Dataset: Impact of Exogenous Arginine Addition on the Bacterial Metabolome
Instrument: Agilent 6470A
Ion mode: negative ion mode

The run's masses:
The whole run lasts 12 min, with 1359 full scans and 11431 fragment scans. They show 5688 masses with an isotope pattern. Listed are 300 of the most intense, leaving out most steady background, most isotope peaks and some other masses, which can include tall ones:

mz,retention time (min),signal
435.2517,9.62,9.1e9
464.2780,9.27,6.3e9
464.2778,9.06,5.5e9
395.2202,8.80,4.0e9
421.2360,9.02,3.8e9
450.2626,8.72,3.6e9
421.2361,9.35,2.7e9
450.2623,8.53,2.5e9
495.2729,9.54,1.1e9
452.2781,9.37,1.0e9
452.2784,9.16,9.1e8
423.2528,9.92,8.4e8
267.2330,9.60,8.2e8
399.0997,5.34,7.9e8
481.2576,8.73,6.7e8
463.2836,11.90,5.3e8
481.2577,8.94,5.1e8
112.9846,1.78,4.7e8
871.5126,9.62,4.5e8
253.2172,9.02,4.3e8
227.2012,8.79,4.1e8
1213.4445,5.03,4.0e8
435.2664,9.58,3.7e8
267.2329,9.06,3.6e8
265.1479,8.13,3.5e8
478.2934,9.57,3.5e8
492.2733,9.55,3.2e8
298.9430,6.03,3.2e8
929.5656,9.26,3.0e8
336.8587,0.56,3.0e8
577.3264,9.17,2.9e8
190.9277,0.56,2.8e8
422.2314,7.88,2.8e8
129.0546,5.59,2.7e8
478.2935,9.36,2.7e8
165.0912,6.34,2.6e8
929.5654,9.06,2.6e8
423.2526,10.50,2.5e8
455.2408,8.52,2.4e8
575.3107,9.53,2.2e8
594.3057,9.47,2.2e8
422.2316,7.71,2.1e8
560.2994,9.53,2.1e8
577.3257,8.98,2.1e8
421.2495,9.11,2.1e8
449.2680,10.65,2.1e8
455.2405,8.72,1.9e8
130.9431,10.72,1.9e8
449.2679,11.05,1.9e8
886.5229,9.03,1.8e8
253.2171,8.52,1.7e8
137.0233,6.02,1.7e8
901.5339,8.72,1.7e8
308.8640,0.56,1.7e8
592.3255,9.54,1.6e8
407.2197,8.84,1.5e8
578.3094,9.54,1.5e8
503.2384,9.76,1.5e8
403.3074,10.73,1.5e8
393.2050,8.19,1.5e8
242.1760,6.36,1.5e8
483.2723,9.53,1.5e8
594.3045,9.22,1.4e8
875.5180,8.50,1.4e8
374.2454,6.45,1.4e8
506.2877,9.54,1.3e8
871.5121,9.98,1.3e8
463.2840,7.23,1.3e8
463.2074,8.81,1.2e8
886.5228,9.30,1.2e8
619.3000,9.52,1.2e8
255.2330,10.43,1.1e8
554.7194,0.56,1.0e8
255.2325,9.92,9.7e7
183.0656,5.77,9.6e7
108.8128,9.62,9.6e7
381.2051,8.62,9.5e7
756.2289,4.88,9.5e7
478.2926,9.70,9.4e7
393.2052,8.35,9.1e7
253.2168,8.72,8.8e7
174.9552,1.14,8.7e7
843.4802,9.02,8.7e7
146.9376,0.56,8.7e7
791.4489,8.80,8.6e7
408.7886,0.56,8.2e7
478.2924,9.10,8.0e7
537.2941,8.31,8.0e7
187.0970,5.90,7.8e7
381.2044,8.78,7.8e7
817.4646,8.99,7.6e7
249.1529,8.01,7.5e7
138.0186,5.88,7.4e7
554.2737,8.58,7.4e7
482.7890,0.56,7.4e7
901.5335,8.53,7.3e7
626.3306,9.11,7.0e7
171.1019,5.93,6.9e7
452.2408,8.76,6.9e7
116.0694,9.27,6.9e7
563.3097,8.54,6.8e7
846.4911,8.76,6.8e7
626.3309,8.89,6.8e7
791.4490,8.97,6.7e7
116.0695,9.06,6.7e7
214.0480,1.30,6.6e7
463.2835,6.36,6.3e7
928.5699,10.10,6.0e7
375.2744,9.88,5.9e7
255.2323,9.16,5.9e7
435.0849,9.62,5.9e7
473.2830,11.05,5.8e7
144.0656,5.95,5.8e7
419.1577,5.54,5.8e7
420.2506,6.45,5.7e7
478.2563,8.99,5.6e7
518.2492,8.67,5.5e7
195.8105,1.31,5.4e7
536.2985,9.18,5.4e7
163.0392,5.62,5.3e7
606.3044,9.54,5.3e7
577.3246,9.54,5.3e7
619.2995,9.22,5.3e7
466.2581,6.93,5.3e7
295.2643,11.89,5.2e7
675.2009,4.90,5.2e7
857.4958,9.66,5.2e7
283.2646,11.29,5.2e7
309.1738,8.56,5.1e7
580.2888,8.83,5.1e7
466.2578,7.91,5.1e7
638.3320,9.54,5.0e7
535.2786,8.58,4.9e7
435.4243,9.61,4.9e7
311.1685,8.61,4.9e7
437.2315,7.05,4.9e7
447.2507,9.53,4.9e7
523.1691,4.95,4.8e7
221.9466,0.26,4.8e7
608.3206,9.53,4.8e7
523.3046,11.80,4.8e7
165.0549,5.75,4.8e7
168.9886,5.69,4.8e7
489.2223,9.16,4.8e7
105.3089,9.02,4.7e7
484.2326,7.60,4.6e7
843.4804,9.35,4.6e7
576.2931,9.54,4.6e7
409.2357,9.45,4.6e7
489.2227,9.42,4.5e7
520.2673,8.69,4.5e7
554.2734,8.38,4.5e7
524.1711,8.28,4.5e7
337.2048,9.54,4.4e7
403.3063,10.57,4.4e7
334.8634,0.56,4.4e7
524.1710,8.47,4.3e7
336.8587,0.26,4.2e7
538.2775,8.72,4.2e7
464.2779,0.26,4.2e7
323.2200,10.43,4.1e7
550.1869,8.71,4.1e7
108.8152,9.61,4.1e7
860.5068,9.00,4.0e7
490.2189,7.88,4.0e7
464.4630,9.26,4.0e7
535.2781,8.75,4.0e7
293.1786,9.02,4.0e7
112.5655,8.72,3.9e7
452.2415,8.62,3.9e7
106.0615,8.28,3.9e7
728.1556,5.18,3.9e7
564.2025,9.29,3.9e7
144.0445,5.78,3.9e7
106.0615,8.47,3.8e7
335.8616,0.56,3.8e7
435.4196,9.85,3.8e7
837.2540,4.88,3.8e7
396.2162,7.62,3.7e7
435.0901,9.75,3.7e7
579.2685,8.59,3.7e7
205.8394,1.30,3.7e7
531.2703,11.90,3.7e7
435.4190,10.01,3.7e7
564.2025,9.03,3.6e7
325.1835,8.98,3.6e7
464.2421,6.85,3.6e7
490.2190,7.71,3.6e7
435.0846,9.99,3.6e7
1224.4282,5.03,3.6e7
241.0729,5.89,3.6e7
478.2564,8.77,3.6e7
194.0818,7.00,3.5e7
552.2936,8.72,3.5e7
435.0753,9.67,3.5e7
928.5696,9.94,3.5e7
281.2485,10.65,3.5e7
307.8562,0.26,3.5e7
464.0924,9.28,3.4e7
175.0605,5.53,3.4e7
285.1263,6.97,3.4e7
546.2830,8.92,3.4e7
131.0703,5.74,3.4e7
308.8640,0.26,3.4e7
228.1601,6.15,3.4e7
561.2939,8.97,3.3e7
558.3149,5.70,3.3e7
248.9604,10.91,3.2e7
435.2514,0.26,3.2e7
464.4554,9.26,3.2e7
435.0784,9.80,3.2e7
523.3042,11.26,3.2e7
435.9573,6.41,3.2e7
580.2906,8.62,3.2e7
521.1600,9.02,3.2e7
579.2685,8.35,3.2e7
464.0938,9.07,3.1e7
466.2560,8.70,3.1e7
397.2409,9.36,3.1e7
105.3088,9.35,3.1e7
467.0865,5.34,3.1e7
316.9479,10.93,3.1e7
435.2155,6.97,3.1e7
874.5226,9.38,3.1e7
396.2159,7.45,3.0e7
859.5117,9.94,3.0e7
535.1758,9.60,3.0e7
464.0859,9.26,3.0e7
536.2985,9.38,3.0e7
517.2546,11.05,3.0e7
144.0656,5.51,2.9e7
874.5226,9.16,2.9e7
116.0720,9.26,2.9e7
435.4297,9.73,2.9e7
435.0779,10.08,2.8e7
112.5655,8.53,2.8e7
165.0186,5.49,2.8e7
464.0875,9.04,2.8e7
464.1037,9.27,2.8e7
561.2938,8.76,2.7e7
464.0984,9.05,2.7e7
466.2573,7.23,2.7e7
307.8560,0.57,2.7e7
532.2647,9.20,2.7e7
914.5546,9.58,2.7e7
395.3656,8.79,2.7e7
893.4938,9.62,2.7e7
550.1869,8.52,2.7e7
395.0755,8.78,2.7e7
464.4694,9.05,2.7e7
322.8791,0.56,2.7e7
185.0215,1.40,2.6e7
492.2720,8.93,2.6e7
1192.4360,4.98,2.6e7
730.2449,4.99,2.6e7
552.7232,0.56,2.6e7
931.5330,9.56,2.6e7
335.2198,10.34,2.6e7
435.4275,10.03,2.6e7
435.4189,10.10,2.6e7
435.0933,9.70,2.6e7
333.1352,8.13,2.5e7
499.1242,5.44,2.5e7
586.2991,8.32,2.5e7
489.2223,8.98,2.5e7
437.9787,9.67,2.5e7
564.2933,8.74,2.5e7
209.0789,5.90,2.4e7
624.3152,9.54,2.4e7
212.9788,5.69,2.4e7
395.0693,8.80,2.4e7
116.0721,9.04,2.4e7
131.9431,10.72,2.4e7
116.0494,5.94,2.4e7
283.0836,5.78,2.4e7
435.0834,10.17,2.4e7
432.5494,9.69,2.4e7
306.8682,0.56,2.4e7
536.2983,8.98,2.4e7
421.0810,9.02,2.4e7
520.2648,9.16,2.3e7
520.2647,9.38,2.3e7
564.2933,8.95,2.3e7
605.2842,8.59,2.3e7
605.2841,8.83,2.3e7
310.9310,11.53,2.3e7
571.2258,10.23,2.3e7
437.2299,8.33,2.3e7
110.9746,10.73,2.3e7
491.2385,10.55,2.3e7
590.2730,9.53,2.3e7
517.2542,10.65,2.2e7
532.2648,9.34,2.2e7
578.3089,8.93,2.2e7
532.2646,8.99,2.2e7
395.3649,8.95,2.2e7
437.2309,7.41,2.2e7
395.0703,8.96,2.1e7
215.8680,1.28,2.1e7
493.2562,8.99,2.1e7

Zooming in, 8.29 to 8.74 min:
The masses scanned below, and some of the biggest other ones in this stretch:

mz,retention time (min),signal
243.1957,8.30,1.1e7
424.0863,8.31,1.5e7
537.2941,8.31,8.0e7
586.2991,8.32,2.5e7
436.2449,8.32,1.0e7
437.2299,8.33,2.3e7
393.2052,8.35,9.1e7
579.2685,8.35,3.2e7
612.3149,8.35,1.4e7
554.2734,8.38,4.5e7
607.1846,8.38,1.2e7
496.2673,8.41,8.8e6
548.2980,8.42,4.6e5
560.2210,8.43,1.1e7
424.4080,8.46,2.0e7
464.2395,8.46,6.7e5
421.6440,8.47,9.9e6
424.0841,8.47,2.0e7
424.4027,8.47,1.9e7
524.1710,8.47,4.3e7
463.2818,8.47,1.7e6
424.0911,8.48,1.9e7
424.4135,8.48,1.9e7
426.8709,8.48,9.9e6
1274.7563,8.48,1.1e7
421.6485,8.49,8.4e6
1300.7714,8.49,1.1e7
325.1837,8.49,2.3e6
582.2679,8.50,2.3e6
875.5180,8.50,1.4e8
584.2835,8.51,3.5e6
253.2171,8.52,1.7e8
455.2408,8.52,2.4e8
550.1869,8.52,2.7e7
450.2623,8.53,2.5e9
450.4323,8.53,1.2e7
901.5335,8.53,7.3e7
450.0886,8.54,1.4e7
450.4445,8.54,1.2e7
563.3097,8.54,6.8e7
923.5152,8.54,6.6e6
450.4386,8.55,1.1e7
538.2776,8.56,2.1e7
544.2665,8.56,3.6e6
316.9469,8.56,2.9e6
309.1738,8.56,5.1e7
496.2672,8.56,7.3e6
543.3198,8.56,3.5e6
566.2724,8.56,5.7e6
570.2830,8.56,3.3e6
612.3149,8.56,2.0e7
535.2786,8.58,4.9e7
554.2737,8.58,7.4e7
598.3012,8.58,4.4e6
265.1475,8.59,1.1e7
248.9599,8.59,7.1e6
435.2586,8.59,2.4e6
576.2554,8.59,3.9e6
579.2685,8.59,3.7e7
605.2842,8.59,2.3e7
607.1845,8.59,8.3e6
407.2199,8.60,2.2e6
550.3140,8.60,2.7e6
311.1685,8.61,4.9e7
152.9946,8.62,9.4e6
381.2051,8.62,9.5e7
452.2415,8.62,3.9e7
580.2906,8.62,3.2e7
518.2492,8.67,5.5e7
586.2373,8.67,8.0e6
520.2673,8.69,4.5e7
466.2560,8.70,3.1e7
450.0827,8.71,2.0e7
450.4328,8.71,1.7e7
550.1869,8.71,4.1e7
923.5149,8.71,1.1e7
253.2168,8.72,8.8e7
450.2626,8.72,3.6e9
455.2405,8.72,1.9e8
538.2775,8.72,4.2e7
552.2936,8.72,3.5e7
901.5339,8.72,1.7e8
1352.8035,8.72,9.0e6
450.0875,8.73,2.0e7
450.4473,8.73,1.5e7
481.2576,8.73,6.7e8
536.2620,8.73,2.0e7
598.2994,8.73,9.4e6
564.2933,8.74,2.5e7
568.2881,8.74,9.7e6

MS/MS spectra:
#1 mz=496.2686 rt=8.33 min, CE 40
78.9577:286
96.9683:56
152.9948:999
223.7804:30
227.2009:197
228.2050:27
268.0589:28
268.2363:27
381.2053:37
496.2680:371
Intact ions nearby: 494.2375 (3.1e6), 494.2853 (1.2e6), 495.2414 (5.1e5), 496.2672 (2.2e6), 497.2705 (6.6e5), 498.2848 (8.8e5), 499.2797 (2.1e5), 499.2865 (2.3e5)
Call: Ion formula C22H43NO9P-; adduct and structure open. Likely class: Glycerophospholipids.

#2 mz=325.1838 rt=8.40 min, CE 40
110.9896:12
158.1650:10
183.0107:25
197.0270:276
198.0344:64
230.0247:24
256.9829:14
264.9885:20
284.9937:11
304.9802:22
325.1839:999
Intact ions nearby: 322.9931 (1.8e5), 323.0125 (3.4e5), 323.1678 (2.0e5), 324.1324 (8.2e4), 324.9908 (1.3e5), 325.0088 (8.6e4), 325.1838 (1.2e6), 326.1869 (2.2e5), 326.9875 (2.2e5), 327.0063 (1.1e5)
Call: Assigned product ions: 197.0270 C9H9O3S-, 183.0107 C8H7O3S-, 110.9896 C5H3OS-. Likely formula C18H30O3S ([M-H]-, ion C18H29O3S-). Likely class: Benzene and substituted derivatives.
Chance of each structure for C18H30O3S [M-H]-: 4-dodecan-3-ylbenzenesulfonic acid, CCCCCCCCCC(CC)c1ccc(S(=O)(=O)O)cc1, p=0.28; none of these, p=0.72

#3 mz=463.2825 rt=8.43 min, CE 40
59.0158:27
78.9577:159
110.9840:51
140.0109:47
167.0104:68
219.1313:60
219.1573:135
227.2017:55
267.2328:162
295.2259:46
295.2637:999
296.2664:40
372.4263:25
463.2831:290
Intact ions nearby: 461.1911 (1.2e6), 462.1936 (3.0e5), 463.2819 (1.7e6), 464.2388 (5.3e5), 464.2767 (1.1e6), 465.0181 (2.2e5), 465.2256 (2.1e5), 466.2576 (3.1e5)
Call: Peaks explained: 295.2637 C19H35O2-, 267.2328 C17H31O2-, 167.0104 C4H8O5P-, 78.9577 O3P-. Likely formula C23H45O7P ([M-H]-, ion C23H44O7P-). Likely class: Glycerophospholipids.

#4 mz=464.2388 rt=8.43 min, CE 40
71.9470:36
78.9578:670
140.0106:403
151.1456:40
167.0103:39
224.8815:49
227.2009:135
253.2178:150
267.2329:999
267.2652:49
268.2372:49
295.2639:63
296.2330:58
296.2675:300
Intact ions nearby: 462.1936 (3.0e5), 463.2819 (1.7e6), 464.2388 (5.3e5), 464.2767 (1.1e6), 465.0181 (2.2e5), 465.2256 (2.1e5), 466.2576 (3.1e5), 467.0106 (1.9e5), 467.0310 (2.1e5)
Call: Best ion formula, uncertain: C21H39NO8P-. This ion alone may not settle the call. The spectrum may be mixed.

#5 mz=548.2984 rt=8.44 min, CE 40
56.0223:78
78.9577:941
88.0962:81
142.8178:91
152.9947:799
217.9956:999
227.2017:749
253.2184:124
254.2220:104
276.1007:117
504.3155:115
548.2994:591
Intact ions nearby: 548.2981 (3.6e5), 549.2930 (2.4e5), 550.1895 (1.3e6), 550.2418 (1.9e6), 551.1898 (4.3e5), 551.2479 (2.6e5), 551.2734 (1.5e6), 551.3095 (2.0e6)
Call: Best ion formula, uncertain: C26H47NO9P-.

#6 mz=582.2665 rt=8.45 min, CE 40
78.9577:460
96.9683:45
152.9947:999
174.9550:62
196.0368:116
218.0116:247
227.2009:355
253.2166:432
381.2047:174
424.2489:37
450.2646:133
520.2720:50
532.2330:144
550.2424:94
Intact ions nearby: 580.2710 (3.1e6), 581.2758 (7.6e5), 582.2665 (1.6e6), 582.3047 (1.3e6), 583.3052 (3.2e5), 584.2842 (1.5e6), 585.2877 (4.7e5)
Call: Ion formula C25H45NO12P-; adduct and structure open. Likely class: Glycerophospholipids. This ion alone may not settle the call.

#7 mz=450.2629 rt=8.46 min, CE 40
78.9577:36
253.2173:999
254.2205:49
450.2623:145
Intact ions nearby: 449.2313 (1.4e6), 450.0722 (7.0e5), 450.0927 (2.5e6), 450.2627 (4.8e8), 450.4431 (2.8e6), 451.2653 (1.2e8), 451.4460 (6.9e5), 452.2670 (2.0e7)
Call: Level 3: LPE 16:1 | C21H42NO7P | [M-H]-. The chain is known only by its carbons and double bonds.

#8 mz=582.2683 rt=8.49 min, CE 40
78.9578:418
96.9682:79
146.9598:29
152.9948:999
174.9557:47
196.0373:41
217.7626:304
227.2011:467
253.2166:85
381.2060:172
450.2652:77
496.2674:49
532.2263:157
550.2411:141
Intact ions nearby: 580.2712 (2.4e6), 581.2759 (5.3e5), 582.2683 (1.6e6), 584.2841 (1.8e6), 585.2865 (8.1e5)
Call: Ion formula C25H45NO12P-; adduct and structure open. Likely class: Glycerophospholipids. This ion alone may not settle the call.

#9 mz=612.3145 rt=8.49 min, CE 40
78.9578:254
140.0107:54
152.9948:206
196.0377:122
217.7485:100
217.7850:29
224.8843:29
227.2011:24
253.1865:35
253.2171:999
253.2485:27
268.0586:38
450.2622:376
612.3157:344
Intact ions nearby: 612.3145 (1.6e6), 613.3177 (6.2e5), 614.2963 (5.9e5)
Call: Assigned product ions: 450.2622 C21H41NO7P-, 253.2171 C16H29O2-. Likely formula C27H52NO12P ([M-H]-, ion C27H51NO12P-). Likely class: Glycerophospholipids.
Chance of each structure for C27H52NO12P [M-H]-: CCCCCCC=CCCCCCCCC(=O)OCC(O)COP(=O)(O)OCCNCC1(O)OCC(O)C(O)C1O (in silico), p=0.18; CCCCCCC=CCCCCCCCC(=O)OC(COC1OC(CO)C(O)C(O)C1O)COP(=O)(O)OCCN (in silico), p=0.03; none of these, p=0.79

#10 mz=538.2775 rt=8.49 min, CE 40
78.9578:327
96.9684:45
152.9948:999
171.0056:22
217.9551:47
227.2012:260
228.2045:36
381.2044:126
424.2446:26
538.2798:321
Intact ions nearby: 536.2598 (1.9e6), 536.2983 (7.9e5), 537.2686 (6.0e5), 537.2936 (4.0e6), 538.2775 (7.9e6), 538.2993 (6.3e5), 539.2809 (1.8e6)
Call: Fragment formulas: 381.2044 C17H34O7P-, 227.2012 C14H27O2-, 152.9948 C3H6O5P-, 78.9578 O3P-. Probably PS 18:0, C24H46NO10P, as [M-H]-.

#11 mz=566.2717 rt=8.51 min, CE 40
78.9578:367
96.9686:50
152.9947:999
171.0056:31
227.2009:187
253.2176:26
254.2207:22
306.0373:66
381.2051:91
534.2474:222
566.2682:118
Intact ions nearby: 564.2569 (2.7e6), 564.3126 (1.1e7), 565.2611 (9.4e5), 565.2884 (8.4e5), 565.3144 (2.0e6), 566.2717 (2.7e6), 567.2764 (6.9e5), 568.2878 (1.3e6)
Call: Fragment formulas: 381.2051 C24H29O4-, 227.2009 C14H27O2-, 152.9947 C3H6O5P-, 96.9686 H2O4P-, 78.9578 O3P-. Ion formula C25H45NO11P-; adduct and structure open.

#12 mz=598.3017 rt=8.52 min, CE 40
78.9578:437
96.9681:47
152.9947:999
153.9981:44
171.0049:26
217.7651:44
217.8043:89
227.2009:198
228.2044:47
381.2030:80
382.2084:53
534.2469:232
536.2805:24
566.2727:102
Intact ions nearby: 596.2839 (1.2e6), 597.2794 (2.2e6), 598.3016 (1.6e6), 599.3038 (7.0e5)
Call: Peaks explained: 534.2469 C24H41NO10P-, 152.9947 C3H6O5P-, 78.9578 O3P-. Ion formula C26H49NO12P-; adduct and structure open.

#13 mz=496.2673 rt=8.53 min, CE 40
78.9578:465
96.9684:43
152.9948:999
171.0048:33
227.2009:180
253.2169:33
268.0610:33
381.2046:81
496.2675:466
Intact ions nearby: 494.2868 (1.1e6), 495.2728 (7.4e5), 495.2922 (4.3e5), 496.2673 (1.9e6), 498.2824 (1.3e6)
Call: Ion formula C22H43NO9P-; adduct and structure open. Likely class: Glycerophospholipids.

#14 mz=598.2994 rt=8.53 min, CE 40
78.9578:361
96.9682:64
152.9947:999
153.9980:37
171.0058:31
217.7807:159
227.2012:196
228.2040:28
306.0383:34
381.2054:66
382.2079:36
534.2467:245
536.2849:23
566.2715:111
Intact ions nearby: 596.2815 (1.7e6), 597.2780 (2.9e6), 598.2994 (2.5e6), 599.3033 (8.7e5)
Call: Fragment formulas: 566.2715 C25H45NO11P-, 534.2467 C24H41NO10P-, 227.2012 C14H27O2-, 152.9947 C3H6O5P-, 96.9682 H2O4P-, 78.9578 O3P-. Ion formula C26H49NO12P-; adduct and structure open.

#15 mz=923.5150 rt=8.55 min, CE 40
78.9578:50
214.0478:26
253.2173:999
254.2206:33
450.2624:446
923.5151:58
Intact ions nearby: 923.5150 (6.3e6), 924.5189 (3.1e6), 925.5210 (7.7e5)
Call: Appears at about the same time as scan 7, and together they fit one molecule, C21H42NO7P, as [M-H]- there and [2M+Na-2H]- here. So this ion is probably C42H82N2NaO14P2-.

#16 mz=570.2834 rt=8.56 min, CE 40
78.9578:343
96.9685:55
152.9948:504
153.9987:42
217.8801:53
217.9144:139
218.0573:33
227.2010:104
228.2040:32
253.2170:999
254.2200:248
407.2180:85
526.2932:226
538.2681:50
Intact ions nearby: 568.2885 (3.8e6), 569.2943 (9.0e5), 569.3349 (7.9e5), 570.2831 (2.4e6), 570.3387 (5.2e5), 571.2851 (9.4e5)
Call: Neutral losses: CO2 to 526.2932. Best ion formula, uncertain: C28H45NO9P-.

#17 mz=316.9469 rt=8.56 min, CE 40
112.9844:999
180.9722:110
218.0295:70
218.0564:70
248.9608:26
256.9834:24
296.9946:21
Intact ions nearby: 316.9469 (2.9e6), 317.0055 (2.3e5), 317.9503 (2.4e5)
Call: Ion formula C13H2O8P-; adduct and structure open. May be an in-source fragment. Some main peaks are unassigned, so the spectrum may be mixed.

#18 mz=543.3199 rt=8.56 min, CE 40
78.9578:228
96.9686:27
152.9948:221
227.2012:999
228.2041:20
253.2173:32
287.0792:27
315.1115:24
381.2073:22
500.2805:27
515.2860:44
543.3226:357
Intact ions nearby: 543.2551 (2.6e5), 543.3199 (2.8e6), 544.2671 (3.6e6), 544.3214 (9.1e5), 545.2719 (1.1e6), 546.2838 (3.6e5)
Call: Ranked ion formulas (unconfirmed): C27H48N2O7P- 0.42.

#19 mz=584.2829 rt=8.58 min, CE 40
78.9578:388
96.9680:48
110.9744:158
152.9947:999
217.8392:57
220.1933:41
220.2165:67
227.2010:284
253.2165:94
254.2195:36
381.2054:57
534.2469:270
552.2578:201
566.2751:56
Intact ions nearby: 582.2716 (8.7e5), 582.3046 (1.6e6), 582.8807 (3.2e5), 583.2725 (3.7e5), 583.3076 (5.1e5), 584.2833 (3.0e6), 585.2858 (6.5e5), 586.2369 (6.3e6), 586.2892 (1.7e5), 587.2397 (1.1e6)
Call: Best ion formula, uncertain: C25H47NO12P-. This ion alone may not settle the call.

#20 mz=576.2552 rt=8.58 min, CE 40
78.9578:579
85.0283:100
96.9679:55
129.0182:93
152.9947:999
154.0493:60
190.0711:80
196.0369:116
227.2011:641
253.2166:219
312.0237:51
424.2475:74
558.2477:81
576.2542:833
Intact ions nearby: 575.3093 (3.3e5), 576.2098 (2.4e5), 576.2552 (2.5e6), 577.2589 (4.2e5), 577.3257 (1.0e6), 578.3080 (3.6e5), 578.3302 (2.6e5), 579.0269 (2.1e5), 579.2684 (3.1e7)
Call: Probably LPS 17:1, C23H44NO9P, as [M-H+HCOONa]-. This ion alone may not settle the call.

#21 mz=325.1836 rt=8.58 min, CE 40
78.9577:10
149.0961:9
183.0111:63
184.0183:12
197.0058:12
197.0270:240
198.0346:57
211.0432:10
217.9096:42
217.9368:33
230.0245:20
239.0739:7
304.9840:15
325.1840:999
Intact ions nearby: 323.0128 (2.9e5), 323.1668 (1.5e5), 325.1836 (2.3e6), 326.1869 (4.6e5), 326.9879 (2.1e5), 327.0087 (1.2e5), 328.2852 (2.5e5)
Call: Likely formula C18H30O3S ([M-H]-, ion C18H29O3S-). Likely class: Benzene and substituted derivatives.
Chance of each structure for C18H30O3S [M-H]-: 4-dodecan-3-ylbenzenesulfonic acid, CCCCCCCCCC(CC)c1ccc(S(=O)(=O)O)cc1, p=0.28; none of these, p=0.72

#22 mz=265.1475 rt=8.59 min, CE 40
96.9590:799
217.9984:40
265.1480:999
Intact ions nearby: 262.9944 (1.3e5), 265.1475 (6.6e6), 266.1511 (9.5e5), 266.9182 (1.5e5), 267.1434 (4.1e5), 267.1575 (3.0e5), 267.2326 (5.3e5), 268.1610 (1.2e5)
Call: Likely formula C12H26O4S ([M-H]-, ion C12H25O4S-). Likely class: Organic sulfuric acids and derivatives.
Chance of each structure for C12H26O4S [M-H]-: Dodecyl sulfate, CCCCCCCCCCCCOS(=O)(=O)O, p=0.26; dodecan-6-yl hydrogen sulfate, CCCCCCC(CCCCC)OS(=O)(=O)O, p=0.06; dodecan-5-yl hydrogen sulfate, CCCCCCCC(CCCC)OS(=O)(=O)O, p=0.05; 5-methylundecyl hydrogen sulfate, CCCCCCC(C)CCCCOS(=O)(=O)O, p=0.05; 7-methylundecyl hydrogen sulfate, CCCCC(C)CCCCCCOS(=O)(=O)O, p=0.05; none of these, p=0.53

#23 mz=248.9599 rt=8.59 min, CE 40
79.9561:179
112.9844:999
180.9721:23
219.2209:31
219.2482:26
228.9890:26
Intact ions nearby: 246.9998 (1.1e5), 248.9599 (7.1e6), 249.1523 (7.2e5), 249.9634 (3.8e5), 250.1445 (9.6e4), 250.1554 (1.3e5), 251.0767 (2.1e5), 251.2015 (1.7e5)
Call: Ion formula C10H2O6P-; adduct and structure open. May be an in-source fragment. Some main peaks are unassigned, so the spectrum may be mixed.

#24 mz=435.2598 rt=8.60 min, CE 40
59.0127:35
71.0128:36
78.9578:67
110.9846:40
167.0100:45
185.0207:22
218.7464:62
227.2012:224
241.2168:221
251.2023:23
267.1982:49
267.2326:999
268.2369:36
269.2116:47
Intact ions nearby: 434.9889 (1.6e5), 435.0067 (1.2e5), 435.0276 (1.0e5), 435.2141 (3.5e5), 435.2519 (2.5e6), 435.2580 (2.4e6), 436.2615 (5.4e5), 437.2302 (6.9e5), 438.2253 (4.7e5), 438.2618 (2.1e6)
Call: Ranked ion formulas (unconfirmed): C20H40N2O6P- 0.10. The spectrum may be mixed.

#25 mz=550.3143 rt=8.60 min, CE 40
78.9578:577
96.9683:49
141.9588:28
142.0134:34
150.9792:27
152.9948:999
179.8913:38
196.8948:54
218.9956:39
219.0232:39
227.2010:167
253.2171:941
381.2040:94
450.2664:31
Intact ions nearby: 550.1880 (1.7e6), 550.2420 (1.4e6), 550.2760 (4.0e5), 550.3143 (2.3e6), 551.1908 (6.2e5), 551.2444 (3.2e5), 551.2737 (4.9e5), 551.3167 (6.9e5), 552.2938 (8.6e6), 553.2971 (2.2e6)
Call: Assigned ions: 253.2171 C16H29O2-, 227.2010 C14H27O2-, 152.9948 C3H6O5P-, 78.9578 O3P-. A weak lead: LPS 20:1, C26H50NO9P, [M-H]-. The spectrum may be mixed.

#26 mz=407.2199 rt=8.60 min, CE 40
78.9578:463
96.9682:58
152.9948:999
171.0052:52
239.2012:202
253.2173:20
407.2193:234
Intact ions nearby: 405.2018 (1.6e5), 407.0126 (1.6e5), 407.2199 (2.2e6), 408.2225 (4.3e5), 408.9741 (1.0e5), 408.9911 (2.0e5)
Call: A weak lead: LPA 16:1, C19H37O7P, [M-H]-.

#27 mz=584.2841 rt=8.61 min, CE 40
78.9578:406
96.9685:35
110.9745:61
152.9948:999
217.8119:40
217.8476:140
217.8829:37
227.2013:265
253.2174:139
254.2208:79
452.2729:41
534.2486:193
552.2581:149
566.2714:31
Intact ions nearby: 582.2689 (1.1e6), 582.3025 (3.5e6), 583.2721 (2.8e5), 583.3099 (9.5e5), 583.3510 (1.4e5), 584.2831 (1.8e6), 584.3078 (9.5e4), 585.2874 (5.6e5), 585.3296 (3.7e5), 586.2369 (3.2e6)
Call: Ion formula C25H47NO12P-; adduct and structure open. Likely class: Glycerophospholipids. This ion alone may not settle the call.

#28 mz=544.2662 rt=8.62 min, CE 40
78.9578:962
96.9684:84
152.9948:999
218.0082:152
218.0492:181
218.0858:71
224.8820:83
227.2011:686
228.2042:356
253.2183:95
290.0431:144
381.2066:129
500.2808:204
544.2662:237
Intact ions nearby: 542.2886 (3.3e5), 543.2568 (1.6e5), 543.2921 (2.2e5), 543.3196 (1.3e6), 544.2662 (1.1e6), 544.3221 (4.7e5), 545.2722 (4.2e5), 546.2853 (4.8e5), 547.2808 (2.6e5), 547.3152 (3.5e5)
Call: Probably LPS 18:1, C24H46NO9P, as [M+Na-2H]-. This ion alone may not settle the call.

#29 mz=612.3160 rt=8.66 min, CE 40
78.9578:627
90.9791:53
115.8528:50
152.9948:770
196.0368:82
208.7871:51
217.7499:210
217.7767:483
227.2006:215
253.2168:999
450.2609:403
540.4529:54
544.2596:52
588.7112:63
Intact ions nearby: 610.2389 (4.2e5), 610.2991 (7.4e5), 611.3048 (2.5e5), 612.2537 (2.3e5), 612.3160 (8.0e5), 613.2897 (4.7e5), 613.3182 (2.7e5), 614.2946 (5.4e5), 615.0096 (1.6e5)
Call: Ion formula C27H51NO12P-; adduct and structure open. Likely class: Glycerophospholipids.

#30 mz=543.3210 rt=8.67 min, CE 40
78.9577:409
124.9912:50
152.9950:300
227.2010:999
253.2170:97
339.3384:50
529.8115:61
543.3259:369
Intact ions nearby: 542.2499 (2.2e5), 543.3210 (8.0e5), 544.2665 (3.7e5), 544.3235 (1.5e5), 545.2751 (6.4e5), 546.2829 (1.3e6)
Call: Ranked ion formulas (unconfirmed): C25H53O8P2- 0.55.

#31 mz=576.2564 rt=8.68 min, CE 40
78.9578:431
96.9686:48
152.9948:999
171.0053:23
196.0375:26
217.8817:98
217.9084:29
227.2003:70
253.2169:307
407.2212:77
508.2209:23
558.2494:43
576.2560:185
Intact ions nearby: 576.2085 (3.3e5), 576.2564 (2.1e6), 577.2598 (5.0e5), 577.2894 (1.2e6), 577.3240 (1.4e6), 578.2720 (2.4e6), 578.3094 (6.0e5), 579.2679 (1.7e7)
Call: Ranked ion formulas (unconfirmed): C26H43NO11P- 0.88. Top candidate: [M-H]- of C26H44NO11P.

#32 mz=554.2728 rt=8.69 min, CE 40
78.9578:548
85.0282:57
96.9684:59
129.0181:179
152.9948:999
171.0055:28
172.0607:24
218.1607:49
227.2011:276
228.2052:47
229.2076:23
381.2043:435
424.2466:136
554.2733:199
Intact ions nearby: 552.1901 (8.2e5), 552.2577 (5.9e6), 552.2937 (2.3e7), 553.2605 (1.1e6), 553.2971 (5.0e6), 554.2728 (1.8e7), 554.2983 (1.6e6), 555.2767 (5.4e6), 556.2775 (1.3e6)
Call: Appears at about the same time as scan 20, and the two masses fit one molecule, C23H44NO9P, as [M-H+HCOONa]- there and [M+HCOO]- here. The ion is then C24H45NO11P-.

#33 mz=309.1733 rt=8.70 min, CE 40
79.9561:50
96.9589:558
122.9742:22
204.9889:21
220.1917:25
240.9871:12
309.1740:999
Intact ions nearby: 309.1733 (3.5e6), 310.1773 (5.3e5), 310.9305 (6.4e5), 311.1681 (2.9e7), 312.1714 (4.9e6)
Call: Likely C12-ae1s (tentative), CCCCCCCCCCCCOCCOS(=O)(=O)O or a close isomer (C14H30O5S, [M-H]-). Likely class: Organic sulfuric acids and derivatives.

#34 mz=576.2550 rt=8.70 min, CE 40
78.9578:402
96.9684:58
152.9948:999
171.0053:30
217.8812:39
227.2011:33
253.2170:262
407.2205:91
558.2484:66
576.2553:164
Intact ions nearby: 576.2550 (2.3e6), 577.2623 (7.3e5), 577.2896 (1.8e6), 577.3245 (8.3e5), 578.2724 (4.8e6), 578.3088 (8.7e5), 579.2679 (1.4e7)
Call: Probably LPS 17:1, C23H44NO9P, as [M-H+HCOONa]-. This ion alone may not settle the call.

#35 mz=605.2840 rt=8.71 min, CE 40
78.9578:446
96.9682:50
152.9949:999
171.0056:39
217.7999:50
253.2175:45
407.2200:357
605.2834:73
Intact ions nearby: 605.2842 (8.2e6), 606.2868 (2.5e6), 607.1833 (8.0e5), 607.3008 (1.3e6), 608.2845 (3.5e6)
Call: Ranked ion formulas (unconfirmed): C32H46O9P- 0.27.

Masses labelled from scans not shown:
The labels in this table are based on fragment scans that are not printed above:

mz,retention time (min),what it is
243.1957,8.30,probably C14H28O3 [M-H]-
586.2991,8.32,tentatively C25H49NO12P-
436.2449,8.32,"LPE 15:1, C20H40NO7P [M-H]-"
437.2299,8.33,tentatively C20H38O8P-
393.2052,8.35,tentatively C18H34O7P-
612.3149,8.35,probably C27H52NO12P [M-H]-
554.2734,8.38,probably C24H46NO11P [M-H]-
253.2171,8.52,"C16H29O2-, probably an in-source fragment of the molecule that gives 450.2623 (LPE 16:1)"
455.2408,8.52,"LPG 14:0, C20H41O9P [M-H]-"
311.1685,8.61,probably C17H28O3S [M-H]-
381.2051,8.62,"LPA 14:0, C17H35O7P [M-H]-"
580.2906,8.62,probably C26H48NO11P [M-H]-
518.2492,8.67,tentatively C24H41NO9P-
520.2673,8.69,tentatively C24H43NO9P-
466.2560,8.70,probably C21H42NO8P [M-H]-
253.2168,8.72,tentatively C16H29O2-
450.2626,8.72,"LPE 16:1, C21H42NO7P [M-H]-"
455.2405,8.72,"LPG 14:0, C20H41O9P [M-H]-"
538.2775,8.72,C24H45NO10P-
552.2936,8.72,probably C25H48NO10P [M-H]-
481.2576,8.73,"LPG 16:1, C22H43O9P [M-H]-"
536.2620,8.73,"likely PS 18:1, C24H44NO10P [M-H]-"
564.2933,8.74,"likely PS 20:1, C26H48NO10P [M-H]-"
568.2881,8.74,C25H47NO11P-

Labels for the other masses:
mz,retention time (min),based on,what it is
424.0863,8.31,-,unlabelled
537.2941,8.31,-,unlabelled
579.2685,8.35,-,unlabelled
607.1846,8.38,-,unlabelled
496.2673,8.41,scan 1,C22H43NO9P-
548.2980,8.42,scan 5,tentatively C26H47NO9P-
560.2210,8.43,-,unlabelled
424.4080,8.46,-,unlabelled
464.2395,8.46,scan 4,tentatively C21H39NO8P- (the spectrum may be mixed)
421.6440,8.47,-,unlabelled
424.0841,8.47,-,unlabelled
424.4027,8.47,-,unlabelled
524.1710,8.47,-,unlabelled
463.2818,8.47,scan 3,probably C23H45O7P [M-H]-
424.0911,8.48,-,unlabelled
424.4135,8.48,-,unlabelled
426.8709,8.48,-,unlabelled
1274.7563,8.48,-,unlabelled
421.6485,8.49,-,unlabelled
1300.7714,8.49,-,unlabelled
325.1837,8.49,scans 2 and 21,probably C18H30O3S [M-H]-
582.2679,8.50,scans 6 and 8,probably C25H45NO12P-
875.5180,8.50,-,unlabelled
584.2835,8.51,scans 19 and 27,tentatively C25H47NO12P-
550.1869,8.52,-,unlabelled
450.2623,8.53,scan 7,"LPE 16:1, C21H42NO7P [M-H]-"
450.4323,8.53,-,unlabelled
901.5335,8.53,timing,probably [2M-H]- of the molecule that gives 450.2623 (LPE 16:1)
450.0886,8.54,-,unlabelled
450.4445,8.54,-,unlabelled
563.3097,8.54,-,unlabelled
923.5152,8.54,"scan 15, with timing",probably [2M+Na-2H]- of the molecule that gives 450.2623 (LPE 16:1)
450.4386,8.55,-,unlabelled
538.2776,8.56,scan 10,"likely PS 18:0, C24H46NO10P [M-H]-"
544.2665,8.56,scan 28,"likely LPS 18:1, C24H46NO9P [M+Na-2H]-"
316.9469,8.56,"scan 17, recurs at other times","probably C13H2O8P- (the spectrum may be mixed) (perhaps background, or a peak's tail)"
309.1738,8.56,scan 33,"likely C12-ae1s (tentative) or an isomer, C14H30O5S [M-H]-, usually a lab contaminant"
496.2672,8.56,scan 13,C22H43NO9P-
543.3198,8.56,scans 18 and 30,unlabelled
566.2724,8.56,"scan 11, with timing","C25H45NO11P-, probably an in-source fragment of the molecule that gives 598.3012 (C26H49NO12P-)"
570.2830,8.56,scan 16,tentatively C28H45NO9P-
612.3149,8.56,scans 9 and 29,probably C27H52NO12P [M-H]-
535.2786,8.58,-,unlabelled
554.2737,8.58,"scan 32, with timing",probably [M+HCOO]- of the molecule that gives 576.2554 (likely LPS 17:1)
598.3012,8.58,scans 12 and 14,C26H49NO12P-
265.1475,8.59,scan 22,probably C12H26O4S [M-H]-
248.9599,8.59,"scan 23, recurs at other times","probably C10H2O6P- (the spectrum may be mixed) (perhaps background, or a peak's tail)"
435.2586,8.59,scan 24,unlabelled
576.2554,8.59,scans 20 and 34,"likely LPS 17:1, C23H44NO9P [M-H+HCOONa]-"
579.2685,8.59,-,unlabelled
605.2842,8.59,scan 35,unlabelled
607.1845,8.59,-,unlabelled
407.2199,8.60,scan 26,"tentatively LPA 16:1, C19H37O7P [M-H]-"
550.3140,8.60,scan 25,"tentatively LPS 20:1, C26H50NO9P [M-H]- (the spectrum may be mixed)"
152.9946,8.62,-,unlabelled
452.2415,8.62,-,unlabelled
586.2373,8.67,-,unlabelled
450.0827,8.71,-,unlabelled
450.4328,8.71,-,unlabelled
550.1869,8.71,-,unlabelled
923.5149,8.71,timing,probably [2M+Na-2H]- of the molecule that gives 450.2626 (LPE 16:1)
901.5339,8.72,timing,probably [2M-H]- of the molecule that gives 450.2626 (LPE 16:1)
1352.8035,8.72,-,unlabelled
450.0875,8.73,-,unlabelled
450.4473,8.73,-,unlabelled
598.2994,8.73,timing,probably [M+HCOO]- of the molecule that gives 552.2936 (C25H48NO10P)

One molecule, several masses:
- At 8.53 min, 4 masses probably come from one molecule, LPE 16:1 (C21H42NO7P): 450.2623 [M-H]-, 901.5335 [2M-H]-, 923.5152 [2M+Na-2H]- and 253.2171 fragment.
- At 8.59 min, 2 masses probably come from one molecule, likely LPS 17:1 (C23H44NO9P): 576.2554 [M-H+HCOONa]- and 554.2737 [M+HCOO]-.
- At 8.72 min, 3 masses probably come from one molecule, LPE 16:1 (C21H42NO7P): 450.2626 [M-H]-, 901.5339 [2M-H]- and 923.5149 [2M+Na-2H]-.
- At 8.72 min, 2 masses probably come from one molecule, C25H48NO10P: 552.2936 [M-H]- and 598.2994 [M+HCOO]-.